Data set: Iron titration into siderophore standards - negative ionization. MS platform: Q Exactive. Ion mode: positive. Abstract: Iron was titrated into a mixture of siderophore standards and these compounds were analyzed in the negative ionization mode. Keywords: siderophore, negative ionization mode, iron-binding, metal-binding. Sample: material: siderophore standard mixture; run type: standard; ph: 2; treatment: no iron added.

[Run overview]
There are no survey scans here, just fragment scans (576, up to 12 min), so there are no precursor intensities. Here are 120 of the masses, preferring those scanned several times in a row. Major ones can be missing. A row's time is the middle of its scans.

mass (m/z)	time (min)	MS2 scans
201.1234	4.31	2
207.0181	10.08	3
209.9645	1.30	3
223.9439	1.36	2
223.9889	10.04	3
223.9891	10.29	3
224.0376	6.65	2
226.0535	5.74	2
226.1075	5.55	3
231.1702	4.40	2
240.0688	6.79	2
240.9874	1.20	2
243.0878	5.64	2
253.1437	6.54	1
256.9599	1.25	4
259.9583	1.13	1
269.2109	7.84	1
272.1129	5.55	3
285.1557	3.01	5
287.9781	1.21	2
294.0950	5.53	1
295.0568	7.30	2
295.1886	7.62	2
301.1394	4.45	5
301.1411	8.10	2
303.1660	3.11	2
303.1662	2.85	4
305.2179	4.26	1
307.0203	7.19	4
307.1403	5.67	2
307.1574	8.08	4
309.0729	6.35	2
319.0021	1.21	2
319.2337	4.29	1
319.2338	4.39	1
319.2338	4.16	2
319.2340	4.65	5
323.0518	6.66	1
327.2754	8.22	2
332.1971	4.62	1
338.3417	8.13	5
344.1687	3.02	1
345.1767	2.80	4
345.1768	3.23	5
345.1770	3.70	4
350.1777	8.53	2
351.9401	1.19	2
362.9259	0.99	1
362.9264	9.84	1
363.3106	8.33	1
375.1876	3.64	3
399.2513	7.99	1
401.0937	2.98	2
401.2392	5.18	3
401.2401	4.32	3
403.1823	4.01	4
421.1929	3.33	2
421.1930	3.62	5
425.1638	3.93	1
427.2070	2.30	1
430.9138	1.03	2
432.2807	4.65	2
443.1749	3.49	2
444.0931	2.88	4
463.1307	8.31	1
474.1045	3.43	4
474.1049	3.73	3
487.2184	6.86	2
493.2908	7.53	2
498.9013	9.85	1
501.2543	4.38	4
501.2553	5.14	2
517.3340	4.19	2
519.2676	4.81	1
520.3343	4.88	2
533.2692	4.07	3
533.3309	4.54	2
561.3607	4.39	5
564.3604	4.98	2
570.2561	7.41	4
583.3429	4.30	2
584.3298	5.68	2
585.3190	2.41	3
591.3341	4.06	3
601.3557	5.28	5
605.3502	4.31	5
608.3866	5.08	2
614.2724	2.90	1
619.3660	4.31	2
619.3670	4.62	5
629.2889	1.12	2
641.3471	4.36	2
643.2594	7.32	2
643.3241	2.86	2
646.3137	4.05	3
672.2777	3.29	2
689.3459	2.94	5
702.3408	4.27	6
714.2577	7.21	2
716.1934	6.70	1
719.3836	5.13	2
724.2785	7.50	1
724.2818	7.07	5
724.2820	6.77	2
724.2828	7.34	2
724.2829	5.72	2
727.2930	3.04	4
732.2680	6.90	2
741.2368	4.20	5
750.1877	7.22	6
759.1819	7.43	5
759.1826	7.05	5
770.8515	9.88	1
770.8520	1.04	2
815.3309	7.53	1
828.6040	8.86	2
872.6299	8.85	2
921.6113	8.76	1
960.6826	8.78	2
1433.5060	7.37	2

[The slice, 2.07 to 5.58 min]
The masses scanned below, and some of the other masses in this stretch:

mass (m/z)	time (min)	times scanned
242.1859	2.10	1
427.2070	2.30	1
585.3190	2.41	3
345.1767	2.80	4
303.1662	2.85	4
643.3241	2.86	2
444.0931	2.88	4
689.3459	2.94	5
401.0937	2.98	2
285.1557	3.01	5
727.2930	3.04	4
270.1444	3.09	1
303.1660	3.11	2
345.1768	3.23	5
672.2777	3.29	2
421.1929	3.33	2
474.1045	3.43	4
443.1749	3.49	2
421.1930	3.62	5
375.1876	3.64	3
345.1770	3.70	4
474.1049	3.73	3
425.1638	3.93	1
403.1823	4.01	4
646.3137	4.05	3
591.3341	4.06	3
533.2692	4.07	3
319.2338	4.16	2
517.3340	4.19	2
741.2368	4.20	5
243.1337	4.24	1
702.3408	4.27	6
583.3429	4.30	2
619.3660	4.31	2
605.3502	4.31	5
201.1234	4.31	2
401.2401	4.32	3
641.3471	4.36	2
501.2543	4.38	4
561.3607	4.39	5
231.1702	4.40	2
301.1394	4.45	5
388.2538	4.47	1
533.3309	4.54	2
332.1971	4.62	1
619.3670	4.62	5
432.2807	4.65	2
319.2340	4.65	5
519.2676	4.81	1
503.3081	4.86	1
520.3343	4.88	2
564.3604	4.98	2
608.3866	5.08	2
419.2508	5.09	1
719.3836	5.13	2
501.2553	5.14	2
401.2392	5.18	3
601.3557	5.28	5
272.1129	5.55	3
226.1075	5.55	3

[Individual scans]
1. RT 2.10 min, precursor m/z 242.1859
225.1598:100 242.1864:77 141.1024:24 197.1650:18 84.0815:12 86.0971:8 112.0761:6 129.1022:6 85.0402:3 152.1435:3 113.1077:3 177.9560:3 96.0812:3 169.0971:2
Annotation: Ion C12H24N3O2+, likely [M+H]+ of C12H23N3O2; structure open. Confidence 0.74.
Annotated peaks:
  84.0815 C5H10N+ loss of C7H14N2O2
  86.0971 C5H12N+ loss of C7H12N2O2
  112.0761 C6H10NO+ loss of C6H14N2O
  129.1022 C6H13N2O+ loss of C6H11NO
  141.1024 C7H13N2O+ loss of C5H11NO
  197.1650 C11H21N2O+ loss of CH3NO
  225.1598 C12H21N2O2+ loss of NH3
  242.1864 C12H24N3O2+ (precursor)
Structure candidates for C12H23N3O2 [M+H]+, most likely first:
  3-(4-aminobutyl)-6-(2-methylpropyl)piperazine-2,5-dione, CC(C)CC1NC(=O)C(CCCCN)NC1=O (40%)
  3-(4-aminobutyl)-6-[(2S)-butan-2-yl]piperazine-2,5-dione, CCC(C)C1NC(=O)C(CCCCN)NC1=O (in silico) (10%)
  something else (50%)

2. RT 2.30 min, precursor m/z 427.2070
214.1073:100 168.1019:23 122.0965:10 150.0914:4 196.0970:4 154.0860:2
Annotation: Composition C20H31N2O8+; not identified further. Confidence 1.00. Class: Carboxylic acids and derivatives.
Annotated peaks:
  122.0965 C8H12N+
  168.1019 C9H14NO2+
  214.1073 C10H16NO4+

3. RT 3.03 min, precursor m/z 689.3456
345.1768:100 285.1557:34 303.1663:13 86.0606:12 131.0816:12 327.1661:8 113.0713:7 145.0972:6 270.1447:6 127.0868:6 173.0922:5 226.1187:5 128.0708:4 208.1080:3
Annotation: Composition C28H49N8O12+; not identified further. Confidence 1.00. Class: Carboxylic acids and derivatives.
Annotated peaks:
  86.0606 C4H8NO+
  113.0713 C5H9N2O+
  127.0868 C6H11N2O+
  128.0708 C6H10NO2+
  131.0816 C5H11N2O2+
  145.0972 C6H13N2O2+
  173.0922 C7H13N2O3+
  226.1187 C10H16N3O3+
  270.1447 C12H20N3O4+

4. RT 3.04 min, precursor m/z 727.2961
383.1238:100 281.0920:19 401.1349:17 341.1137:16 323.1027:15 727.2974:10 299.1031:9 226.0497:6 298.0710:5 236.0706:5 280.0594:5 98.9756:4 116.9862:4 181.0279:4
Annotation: Formula only (level 4): ion C30H53N2O14P2+; adduct uncertain.
Annotated peaks:
  226.0497 C13H8NO3+
  236.0706 C15H10NO2+
  298.0710 C16H12NO5+
  727.2974 C30H53N2O14P2+ (precursor)

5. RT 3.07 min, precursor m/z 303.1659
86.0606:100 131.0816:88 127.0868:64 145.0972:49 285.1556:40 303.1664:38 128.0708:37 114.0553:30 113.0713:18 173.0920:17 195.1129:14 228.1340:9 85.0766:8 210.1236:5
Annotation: Ion C12H23N4O5+, likely [M+H]+ of C12H22N4O5; structure open. Confidence 0.93. Class: Carboxylic acids and derivatives.
Annotated peaks:
  85.0766 C4H9N2+
  86.0606 C4H8NO+
  113.0713 C5H9N2O+ loss of C7H14N2O4
  114.0553 C5H8NO2+ loss of C7H15N3O3
  127.0868 C6H11N2O+ loss of C6H12N2O4
  128.0708 C6H10NO2+ loss of C6H13N3O3
  131.0816 C5H11N2O2+ loss of C7H12N2O3
  145.0972 C6H13N2O2+ loss of C6H10N2O3
  173.0920 C7H13N2O3+ loss of C5H10N2O2
  195.1129 C10H15N2O2+ loss of C2H8N2O3
  210.1236 C10H16N3O2+ loss of C2H7NO3
  228.1340 C10H18N3O3+ loss of C2H5NO2
  285.1556 C12H21N4O4+ loss of H2O
  303.1664 C12H23N4O5+ (precursor)
Structure candidates for C12H22N4O5 [M+H]+, most likely first:
  CC(=O)N(O)CCCC(N)C(=O)NC1CCCN(O)C1=O (in silico) (23%)
  something else (77%)

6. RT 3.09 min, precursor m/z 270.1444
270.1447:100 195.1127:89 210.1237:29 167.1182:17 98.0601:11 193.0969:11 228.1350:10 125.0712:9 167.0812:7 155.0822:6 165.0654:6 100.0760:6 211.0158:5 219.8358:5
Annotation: Level 4: C12H20N3O4+.
Annotated peaks:
  98.0601 C5H8NO+ loss of C7H12N2O3
  100.0760 C5H10NO+ loss of C7H10N2O3
  125.0712 C6H9N2O+ loss of C6H11NO3
  155.0822 C7H11N2O2+ loss of C5H9NO2
  165.0654 C8H9N2O2+ loss of C4H11NO2
  167.0812 C8H11N2O2+ loss of C4H9NO2
  167.1182 C9H15N2O+ loss of C3H5NO3
  193.0969 C10H13N2O2+ loss of C2H7NO2
  195.1127 C10H15N2O2+ loss of C2H5NO2
  210.1237 C10H16N3O2+ loss of C2H4O2
  228.1350 C10H18N3O3+ loss of C2H2O
  270.1447 C12H20N3O4+ (precursor)

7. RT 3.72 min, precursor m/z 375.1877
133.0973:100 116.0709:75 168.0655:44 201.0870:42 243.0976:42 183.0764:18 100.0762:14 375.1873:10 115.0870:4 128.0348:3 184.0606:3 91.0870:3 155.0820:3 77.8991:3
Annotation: Ion C15H27N4O7+, likely [M+H]+ of C15H26N4O7; structure open. Confidence 0.97.
Annotated peaks:
  100.0762 C5H10NO+
  116.0709 C5H10NO2+
  133.0973 C5H13N2O2+
  168.0655 C8H10NO3+
  183.0764 C8H11N2O3+ loss of C7H16N2O4
  201.0870 C8H13N2O4+ loss of C7H14N2O3
  243.0976 C10H15N2O5+ loss of C5H12N2O2
  375.1873 C15H27N4O7+ (precursor)
Structure candidates for C15H26N4O7 [M+H]+, most likely first:
  CC(=O)N(O)CCCNC(=O)CC(=O)CC(=O)NCCCN(O)C(C)=O (in silico) (22%)
  something else (78%)

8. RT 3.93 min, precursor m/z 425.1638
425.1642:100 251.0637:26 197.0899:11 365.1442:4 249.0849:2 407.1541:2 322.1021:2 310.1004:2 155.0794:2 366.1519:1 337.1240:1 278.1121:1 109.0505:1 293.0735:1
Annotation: [M+Na]+ of C16H26N4O8, probably CC(=O)N(O)CCCNC(=O)CC1(O)CC(=O)N(CCCN(O)C(C)=O)C1=O. Confidence 0.77. Class: Carboxylic acids and derivatives.
Annotated peaks:
  155.0794 C5H12N2NaO2+
  197.0899 C7H14N2NaO3+
  249.0849 C10H14N2NaO4+ loss of C6H12N2O4
  310.1004 C11H17N3NaO6+ loss of C5H9NO2
  365.1442 C14H22N4NaO6+ loss of C2H4O2
  407.1541 C16H24N4NaO7+ loss of H2O
  425.1642 C16H26N4NaO8+ (precursor)
Structure candidates for C16H26N4O8 [M+Na]+, most likely first:
  CC(=O)N(O)CCCNC(=O)CC1(O)CC(=O)N(CCCN(O)C(C)=O)C1=O (77%)
  something else (23%)

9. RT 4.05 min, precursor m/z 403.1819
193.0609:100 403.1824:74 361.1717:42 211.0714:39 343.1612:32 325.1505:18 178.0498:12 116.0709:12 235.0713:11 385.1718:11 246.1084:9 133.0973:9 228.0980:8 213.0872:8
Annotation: Elutes with scan 8, and together they fit one molecule, C16H26N4O8, as [M+Na]+ there and [M+H]+ here. That would make the ion C16H27N4O8+.
Annotated peaks:
  116.0709 C5H10NO2+
  133.0973 C5H13N2O2+
  178.0498 C9H8NO3+
  193.0609 C9H9N2O3+
  211.0714 C9H11N2O4+ loss of C7H16N2O4
  213.0872 C9H13N2O4+ loss of C7H14N2O4
  228.0980 C9H14N3O4+ loss of C7H13NO4
  246.1084 C9H16N3O5+ loss of C7H11NO3
  325.1505 C14H21N4O5+ loss of C2H6O3
  343.1612 C14H23N4O6+ loss of C2H4O2
  361.1717 C14H25N4O7+ loss of C2H2O
  385.1718 C16H25N4O7+ loss of H2O
  403.1824 C16H27N4O8+ (precursor)
Structure candidates, most likely first:
  CC(=O)N(O)CCCNC(=O)CC1(O)CC(=O)N(CCCN(O)C(C)=O)C1=O as [M+H]+ (50%)
  Schizokinen, CC(=O)N(O)CCCNC(=O)CC(O)(CC(=O)NCCCN(O)C(C)=O)C(=O)O as [M+H-H2O]+ (25%)
  something else (25%)

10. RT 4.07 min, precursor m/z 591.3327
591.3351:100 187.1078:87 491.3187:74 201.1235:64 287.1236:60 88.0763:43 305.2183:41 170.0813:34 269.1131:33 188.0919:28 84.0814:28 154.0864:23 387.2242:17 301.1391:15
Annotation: Ion C25H47N6O10+, likely [M+H]+ of C25H46N6O10; structure open. Confidence 0.97. Class: Fatty Acyls.
Annotated peaks:
  84.0814 C5H10N+
  88.0763 C4H10NO+
  154.0864 C8H12NO2+
  170.0813 C8H12NO3+
  187.1078 C8H15N2O3+
  188.0919 C8H14NO4+
  201.1235 C9H17N2O3+
  269.1131 C12H17N2O5+
  301.1391 C13H21N2O6+
  305.2183 C13H29N4O4+
  491.3187 C21H43N6O7+ loss of C4H4O3
  591.3351 C25H47N6O10+ (precursor)
Structure candidates for C25H46N6O10 [M+H]+, most likely first:
  NCCCCN(O)C(=O)CCC(O)=NCCCCCN(O)C(=O)CCC(O)=NCCCCN(O)C(=O)CCC(=O)O (in silico) (17%)
  something else (83%)

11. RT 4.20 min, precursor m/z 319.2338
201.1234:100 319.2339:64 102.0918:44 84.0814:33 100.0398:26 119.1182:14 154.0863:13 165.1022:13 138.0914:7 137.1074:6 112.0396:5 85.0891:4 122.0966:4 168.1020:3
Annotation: Ion C14H31N4O4+, likely [M+H]+ of C14H30N4O4; structure open. Confidence 0.93.
Annotated peaks:
  84.0814 C5H10N+
  100.0398 C4H6NO2+
  102.0918 C5H12NO+
  112.0396 C5H6NO2+
  119.1182 C5H15N2O+
  137.1074 C8H13N2+
  138.0914 C8H12NO+
  154.0863 C8H12NO2+
  165.1022 C9H13N2O+
  201.1234 C9H17N2O3+ loss of C5H14N2O
  319.2339 C14H31N4O4+ (precursor)
Structure candidates for C14H30N4O4 [M+H]+, most likely first:
  NCCCCCN(O)C(=O)CCC(=O)NCCCCCNO (in silico) (17%)
  NCCCCCN(O)C(=O)CCC(=O)N(O)CCCCCN (in silico) (4%)
  something else (79%)

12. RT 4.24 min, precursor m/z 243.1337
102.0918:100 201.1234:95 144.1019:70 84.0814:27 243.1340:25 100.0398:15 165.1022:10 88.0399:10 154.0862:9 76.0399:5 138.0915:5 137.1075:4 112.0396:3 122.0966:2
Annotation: Composition C11H19N2O4+; not identified further. Confidence 1.00.
Annotated peaks:
  76.0399 C2H6NO2+ loss of C9H13NO2
  84.0814 C5H10N+ loss of C6H9NO4
  88.0399 C3H6NO2+ loss of C8H13NO2
  100.0398 C4H6NO2+ loss of C7H13NO2
  102.0918 C5H12NO+ loss of C6H7NO3
  137.1075 C8H13N2+ loss of C3H6O4
  138.0915 C8H12NO+ loss of C3H7NO3
  144.1019 C7H14NO2+ loss of C4H5NO2
  154.0862 C8H12NO2+ loss of C3H7NO2
  165.1022 C9H13N2O+ loss of C2H6O3
  201.1234 C9H17N2O3+ loss of C2H2O
  243.1340 C11H19N2O4+ (precursor)

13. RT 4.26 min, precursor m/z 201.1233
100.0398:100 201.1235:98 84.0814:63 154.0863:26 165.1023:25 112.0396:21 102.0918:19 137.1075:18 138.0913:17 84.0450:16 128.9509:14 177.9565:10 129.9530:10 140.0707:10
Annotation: Composition C9H17N2O3+; not identified further. Confidence 0.99.
Annotated peaks:
  84.0450 C4H6NO+ loss of C5H11NO2
  84.0814 C5H10N+ loss of C4H7NO3
  100.0398 C4H6NO2+ loss of C5H11NO
  102.0918 C5H12NO+ loss of C4H5NO2
  112.0396 C5H6NO2+ loss of C4H11NO
  137.1075 C8H13N2+ loss of CH2O2 + H2O
  138.0913 C8H12NO+ loss of CH5NO2
  140.0707 C7H10NO2+ loss of C2H7NO
  154.0863 C8H12NO2+ loss of CH5NO
  165.1023 C9H13N2O+ loss of 2 H2O
  201.1235 C9H17N2O3+ (precursor)

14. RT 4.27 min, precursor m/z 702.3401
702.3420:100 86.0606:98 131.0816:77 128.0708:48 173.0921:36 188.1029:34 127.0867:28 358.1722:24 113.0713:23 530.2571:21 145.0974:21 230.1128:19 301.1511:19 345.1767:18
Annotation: Ion C28H48N9O12+, likely [M+H]+ of C28H47N9O12; structure open. Confidence 0.97. Class: Carboxylic acids and derivatives.
Annotated peaks:
  86.0606 C4H8NO+
  113.0713 C5H9N2O+
  127.0867 C6H11N2O+
  128.0708 C6H10NO2+
  131.0816 C5H11N2O2+
  145.0974 C6H13N2O2+
  173.0921 C7H13N2O3+
  188.1029 C7H14N3O3+
  230.1128 C9H16N3O4+
  702.3420 C28H48N9O12+ (precursor)
Structure candidates for C28H47N9O12 [M+H]+, most likely first:
  CC(=O)N(O)CCCC1NC(=O)CNC(=O)CNC(=O)C(C)NC(=O)C(CCCN(O)C(C)=O)NC(=O)C(CCCN(O)C(C)=O)NC1=O (in silico) (15%)
  CC(=O)N(O)CCCC1N=C(O)CN=C(O)C(C)N=C(O)CN=C(O)C(CCCN(O)C(C)=O)N=C(O)C(CCCN(O)C(C)=O)N=C1O (5%)
  something else (80%)

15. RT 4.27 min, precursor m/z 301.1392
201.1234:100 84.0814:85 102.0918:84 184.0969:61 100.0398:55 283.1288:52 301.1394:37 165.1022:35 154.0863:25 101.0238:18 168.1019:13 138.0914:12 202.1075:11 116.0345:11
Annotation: Composition C13H21N2O6+; not identified further. Confidence 0.99.
Annotated peaks:
  84.0814 C5H10N+
  100.0398 C4H6NO2+
  101.0238 C4H5O3+
  102.0918 C5H12NO+ loss of C8H9NO5
  116.0345 C4H6NO3+ loss of C9H15NO3
  138.0914 C8H12NO+ loss of C5H9NO5
  154.0863 C8H12NO2+ loss of C5H9NO4
  165.1022 C9H13N2O+ loss of C4H8O5
  168.1019 C9H14NO2+ loss of C4H7NO4
  184.0969 C9H14NO3+ loss of C4H7NO3
  201.1234 C9H17N2O3+ loss of C4H4O3
  202.1075 C9H16NO4+ loss of C4H5NO2
  283.1288 C13H19N2O5+ loss of H2O
  301.1394 C13H21N2O6+ (precursor)

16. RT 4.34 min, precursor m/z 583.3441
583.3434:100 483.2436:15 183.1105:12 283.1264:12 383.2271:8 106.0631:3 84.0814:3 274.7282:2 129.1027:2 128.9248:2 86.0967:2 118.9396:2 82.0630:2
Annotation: deferoxamine, CC(=O)N(O)CCCCCNC(=O)CCC(=O)N(O)CCCCCNC(=O)CCC(=O)N(O)CCCCCN or a close isomer (C25H48N6O8, [M+Na]+). Confidence 0.95. Class: Fatty Acyls.
Annotated peaks:
  82.0630 C3H9NNa+
  84.0814 C5H10N+
  86.0967 C5H12N+
  106.0631 C5H9NNa+
  129.1027 C6H13N2O+
  183.1105 C7H16N2NaO2+
  483.2436 C20H36N4NaO8+ loss of C5H12N2
  583.3434 C25H48N6NaO8+ (precursor)
Structure candidates for C25H48N6O8 [M+Na]+, most likely first:
  deferoxamine, CC(=O)N(O)CCCCCNC(=O)CCC(=O)N(O)CCCCCNC(=O)CCC(=O)N(O)CCCCCN (34%)
  CCCC(CNC(=O)CCC(=O)N(O)CCCCCN)N(O)C(=O)CCC(=O)NCCCCCN(O)C(C)=O (10%)
  CCC(=O)N(C(=O)N(O)CCCCCN)C(CC)CCN(O)C(=O)CCC(=O)NCCCCCN(O)C(C)=O (9%)
  CC(=O)ONCCCCCNC(=O)CCC(=O)N(O)CCCCCNC(=O)CCC(=O)N(O)CCCCCN (8%)
  something else (39%)

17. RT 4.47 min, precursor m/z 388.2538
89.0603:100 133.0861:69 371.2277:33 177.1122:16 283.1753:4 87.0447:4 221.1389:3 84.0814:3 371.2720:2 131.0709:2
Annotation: [M+NH4]+ of C16H34O9: Octaethylene glycol, OCCOCCOCCOCCOCCOCCOCCOCCO. Confidence 0.91.
Annotated peaks:
  89.0603 C4H9O2+ (piece *CCOCCO)
  133.0861 C6H13O3+ (piece *CCOCCOCCO)
  177.1122 C8H17O4+ (piece *CCOCCOCCOCCO)
  283.1753 C12H27O7+ (piece *OCCOCCOCCOCCOCCOCCO)
  371.2277 C16H35O9+ loss of NH3
Structure candidates for C16H34O9 [M+NH4]+, most likely first:
  Octaethylene glycol, OCCOCCOCCOCCOCCOCCOCCOCCO (91%)
  something else (9%)

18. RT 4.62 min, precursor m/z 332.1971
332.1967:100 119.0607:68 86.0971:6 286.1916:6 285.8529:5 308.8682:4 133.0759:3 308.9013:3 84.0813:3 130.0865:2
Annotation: Composition C18H26N3O3+; not identified further. Confidence 0.99.
Annotated peaks:
  84.0813 C5H10N+
  86.0971 C5H12N+
  119.0607 C7H7N2+
  133.0759 C8H9N2+ loss of C10H17NO3
  286.1916 C17H24N3O+ loss of CH2O2
  332.1967 C18H26N3O3+ (precursor)

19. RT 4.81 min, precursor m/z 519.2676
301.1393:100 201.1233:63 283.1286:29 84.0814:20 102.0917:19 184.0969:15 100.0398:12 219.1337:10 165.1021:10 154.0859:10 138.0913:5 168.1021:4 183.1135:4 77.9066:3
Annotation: Ion C22H39N4O10+, likely [M+H]+ of C22H38N4O10; structure open. Confidence 0.97.
Annotated peaks:
  84.0814 C5H10N+
  100.0398 C4H6NO2+
  102.0917 C5H12NO+
  138.0913 C8H12NO+
  154.0859 C8H12NO2+
  165.1021 C9H13N2O+
  168.1021 C9H14NO2+
  183.1135 C9H15N2O2+
  184.0969 C9H14NO3+
  201.1233 C9H17N2O3+
  219.1337 C9H19N2O4+
  283.1286 C13H19N2O5+
  301.1393 C13H21N2O6+
Structure candidates for C22H38N4O10 [M+H]+, most likely first:
  O=C(O)CCC(=O)NCCCCCN(O)C(=O)CCC(=O)NCCCCCN(O)C(=O)CCC(=O)O (in silico) (22%)
  something else (78%)

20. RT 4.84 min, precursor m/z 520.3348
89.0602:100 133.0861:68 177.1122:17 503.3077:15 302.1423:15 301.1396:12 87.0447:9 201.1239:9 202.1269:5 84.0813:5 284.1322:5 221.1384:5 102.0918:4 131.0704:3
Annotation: Composition C22H50NO12+; not identified further. Confidence 0.98.
Annotated peaks:
  87.0447 C4H7O2+
  89.0602 C4H9O2+
  133.0861 C6H13O3+
  177.1122 C8H17O4+
  221.1384 C10H21O5+
  503.3077 C22H47O12+ loss of NH3

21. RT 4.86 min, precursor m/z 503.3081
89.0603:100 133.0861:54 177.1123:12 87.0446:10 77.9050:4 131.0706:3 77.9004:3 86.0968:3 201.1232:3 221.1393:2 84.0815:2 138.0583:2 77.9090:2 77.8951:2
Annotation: Neutral formula C22H46O12 ([M+H]+); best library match undecaethylene glycol, SMILES OCCOCCOCCOCCOCCOCCOCCOCCOCCOCCOCCO. (Organooxygen compounds).
Annotated peaks:
  87.0446 C4H7O2+
  89.0603 C4H9O2+ (piece *CCOCCO)
  131.0706 C6H11O3+
  133.0861 C6H13O3+ (piece *CCOCCOCCO)
  177.1123 C8H17O4+ (piece *CCOCCOCCOCCO)
  221.1393 C10H21O5+ (piece *CCOCCOCCOCCOCCO)

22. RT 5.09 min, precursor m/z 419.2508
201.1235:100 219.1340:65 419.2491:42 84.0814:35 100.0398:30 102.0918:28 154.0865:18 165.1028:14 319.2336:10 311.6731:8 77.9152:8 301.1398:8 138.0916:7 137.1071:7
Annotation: Ion C18H35N4O7+, likely [M+H]+ of C18H34N4O7; structure open. Confidence 0.96. Class: Fatty Acyls.
Annotated peaks:
  84.0814 C5H10N+
  100.0398 C4H6NO2+
  102.0918 C5H12NO+
  137.1071 C8H13N2+
  138.0916 C8H12NO+
  154.0865 C8H12NO2+
  165.1028 C9H13N2O+
  201.1235 C9H17N2O3+
  219.1340 C9H19N2O4+
  301.1398 C13H21N2O6+ loss of C5H14N2O
  319.2336 C14H31N4O4+ loss of C4H4O3
  419.2491 C18H35N4O7+ (precursor)
Structure candidates for C18H34N4O7 [M+H]+, most likely first:
  bisucaberin B, NCCCCCN(O)C(=O)CCC(=O)NCCCCCN(O)C(=O)CCC(=O)O (50%)
  something else (50%)

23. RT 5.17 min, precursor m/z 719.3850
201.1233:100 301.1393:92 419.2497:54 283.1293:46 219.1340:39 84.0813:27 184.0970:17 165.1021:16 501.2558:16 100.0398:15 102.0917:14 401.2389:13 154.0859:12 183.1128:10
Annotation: Ion C31H55N6O13+, likely [M+H]+ of C31H54N6O13; structure open. Confidence 0.95. Class: Fatty Acyls.
Annotated peaks:
  84.0813 C5H10N+
  100.0398 C4H6NO2+
  102.0917 C5H12NO+
  154.0859 C8H12NO2+
  165.1021 C9H13N2O+
  183.1128 C9H15N2O2+
  184.0970 C9H14NO3+
  201.1233 C9H17N2O3+
  219.1340 C9H19N2O4+
  419.2497 C18H35N4O7+
Structure candidates for C31H54N6O13 [M+H]+, most likely first:
  O=C(O)CCC(=O)NCCCCCN(O)C(=O)CCC(=O)NCCCCCN(O)C(=O)CCC(=O)NCCCCCN(O)C(=O)CCC(=O)O (in silico) (16%)
  something else (84%)

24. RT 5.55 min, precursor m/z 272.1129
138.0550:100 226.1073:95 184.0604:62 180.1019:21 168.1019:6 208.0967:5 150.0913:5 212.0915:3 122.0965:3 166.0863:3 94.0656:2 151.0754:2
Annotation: Ion C12H18NO6+, likely [M+H]+ of C12H17NO6; structure open. Confidence 0.95. Class: Carboxylic acids and derivatives.
Annotated peaks:
  138.0550 C7H8NO2+ loss of C5H10O4
  150.0913 C9H12NO+ loss of C3H6O5
  168.1019 C9H14NO2+ loss of C3H4O4
  180.1019 C10H14NO2+ loss of C2H4O4
  184.0604 C8H10NO4+ loss of C4H8O2
  208.0967 C11H14NO3+ loss of CH2O2 + H2O
  226.1073 C11H16NO4+ loss of CH2O2

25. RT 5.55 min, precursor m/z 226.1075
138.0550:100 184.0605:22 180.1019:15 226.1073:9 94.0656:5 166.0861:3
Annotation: Composition C11H16NO4+; not identified further. Confidence 1.00.
Annotated peaks:
  94.0656 C6H8N+ loss of C5H8O4
  138.0550 C7H8NO2+ loss of C4H8O2
  180.1019 C10H14NO2+ loss of CH2O2
  184.0605 C8H10NO4+ loss of C3H6
  226.1073 C11H16NO4+ (precursor)

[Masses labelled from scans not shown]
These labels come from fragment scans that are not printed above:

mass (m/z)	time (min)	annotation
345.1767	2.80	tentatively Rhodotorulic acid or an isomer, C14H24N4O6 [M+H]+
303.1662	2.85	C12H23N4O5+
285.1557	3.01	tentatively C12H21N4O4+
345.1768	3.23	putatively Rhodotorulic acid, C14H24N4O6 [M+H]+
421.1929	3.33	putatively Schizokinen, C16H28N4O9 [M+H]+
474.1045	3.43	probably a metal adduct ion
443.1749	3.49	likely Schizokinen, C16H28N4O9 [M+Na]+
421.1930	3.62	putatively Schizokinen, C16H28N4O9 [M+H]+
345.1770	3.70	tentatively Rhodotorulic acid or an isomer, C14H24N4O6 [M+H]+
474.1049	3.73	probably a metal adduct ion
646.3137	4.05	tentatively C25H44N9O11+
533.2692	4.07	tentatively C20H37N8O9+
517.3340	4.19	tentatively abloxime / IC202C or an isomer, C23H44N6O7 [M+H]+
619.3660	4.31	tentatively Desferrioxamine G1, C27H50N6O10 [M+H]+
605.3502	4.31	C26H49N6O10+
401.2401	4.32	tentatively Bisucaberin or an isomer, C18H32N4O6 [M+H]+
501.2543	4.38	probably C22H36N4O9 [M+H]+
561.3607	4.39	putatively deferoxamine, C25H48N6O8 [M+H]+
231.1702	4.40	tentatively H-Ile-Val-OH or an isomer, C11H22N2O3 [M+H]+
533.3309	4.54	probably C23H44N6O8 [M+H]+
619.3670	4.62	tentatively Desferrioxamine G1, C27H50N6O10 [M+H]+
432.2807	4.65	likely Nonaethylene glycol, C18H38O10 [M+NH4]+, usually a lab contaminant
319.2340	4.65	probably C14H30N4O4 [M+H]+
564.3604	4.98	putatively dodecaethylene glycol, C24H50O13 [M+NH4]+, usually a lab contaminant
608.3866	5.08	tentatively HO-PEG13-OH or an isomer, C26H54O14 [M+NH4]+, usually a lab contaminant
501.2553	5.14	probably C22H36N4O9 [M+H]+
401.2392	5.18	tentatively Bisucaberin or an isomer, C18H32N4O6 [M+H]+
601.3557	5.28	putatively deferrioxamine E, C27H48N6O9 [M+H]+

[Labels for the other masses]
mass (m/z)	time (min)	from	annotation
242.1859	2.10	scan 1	probably C12H23N3O2 [M+H]+
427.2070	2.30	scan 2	C20H31N2O8+
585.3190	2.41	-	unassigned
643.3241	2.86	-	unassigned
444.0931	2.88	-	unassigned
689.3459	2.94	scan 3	C28H49N8O12+
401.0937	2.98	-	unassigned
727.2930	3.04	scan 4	C30H53N2O14P2+
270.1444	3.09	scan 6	C12H20N3O4+
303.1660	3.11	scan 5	probably C12H22N4O5 [M+H]+
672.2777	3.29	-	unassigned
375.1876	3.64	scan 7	probably C15H26N4O7 [M+H]+
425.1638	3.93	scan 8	likely CC(=O)N(O)CCCNC(=O)CC1(O)CC(=O)N(CCCN(O)C(C)=O)C1=O, C16H26N4O8 [M+Na]+
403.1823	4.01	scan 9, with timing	probably [M+H]+ of the molecule that gives 425.1638 (C16H26N4O8)
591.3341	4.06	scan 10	probably C25H46N6O10 [M+H]+
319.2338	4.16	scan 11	probably C14H30N4O4 [M+H]+
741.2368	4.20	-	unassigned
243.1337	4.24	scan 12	C11H19N2O4+
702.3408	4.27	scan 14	probably C28H47N9O12 [M+H]+
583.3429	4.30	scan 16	deferoxamine or an isomer, C25H48N6O8 [M+Na]+
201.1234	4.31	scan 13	C9H17N2O3+
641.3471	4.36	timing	probably [M+Na]+ of the molecule that gives 619.3660 (tentatively Desferrioxamine G1)
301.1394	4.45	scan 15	C13H21N2O6+
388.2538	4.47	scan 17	Octaethylene glycol, C16H34O9 [M+NH4]+, usually a lab contaminant
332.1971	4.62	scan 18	C18H26N3O3+
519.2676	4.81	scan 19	probably C22H38N4O10 [M+H]+
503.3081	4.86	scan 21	putatively undecaethylene glycol, C22H46O12 [M+H]+, usually a lab contaminant
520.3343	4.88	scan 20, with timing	probably [M+NH4]+ of the molecule that gives 503.3081 (putatively undecaethylene glycol), usually a lab contaminant
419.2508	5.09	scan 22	probably C18H34N4O7 [M+H]+
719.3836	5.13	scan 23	probably C31H54N6O13 [M+H]+
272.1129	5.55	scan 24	probably C12H17NO6 [M+H]+
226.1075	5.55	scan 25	C11H16NO4+

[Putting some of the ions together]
- At 3.93 min, 2 masses probably come from one molecule, likely CC(=O)N(O)CCCNC(=O)CC1(O)CC(=O)N(CCCN(O)C(C)=O)C1=O (C16H26N4O8): 425.1638 [M+Na]+ and 403.1823 [M+H]+.
- At 4.31 min, 2 masses probably come from one molecule, tentatively Desferrioxamine G1 (C27H50N6O10): 619.3660 [M+H]+ and 641.3471 [M+Na]+.
- At 4.86 min, 2 masses probably come from one molecule, putatively undecaethylene glycol (C22H46O12), usually a lab contaminant: 503.3081 [M+H]+ and 520.3343 [M+NH4]+.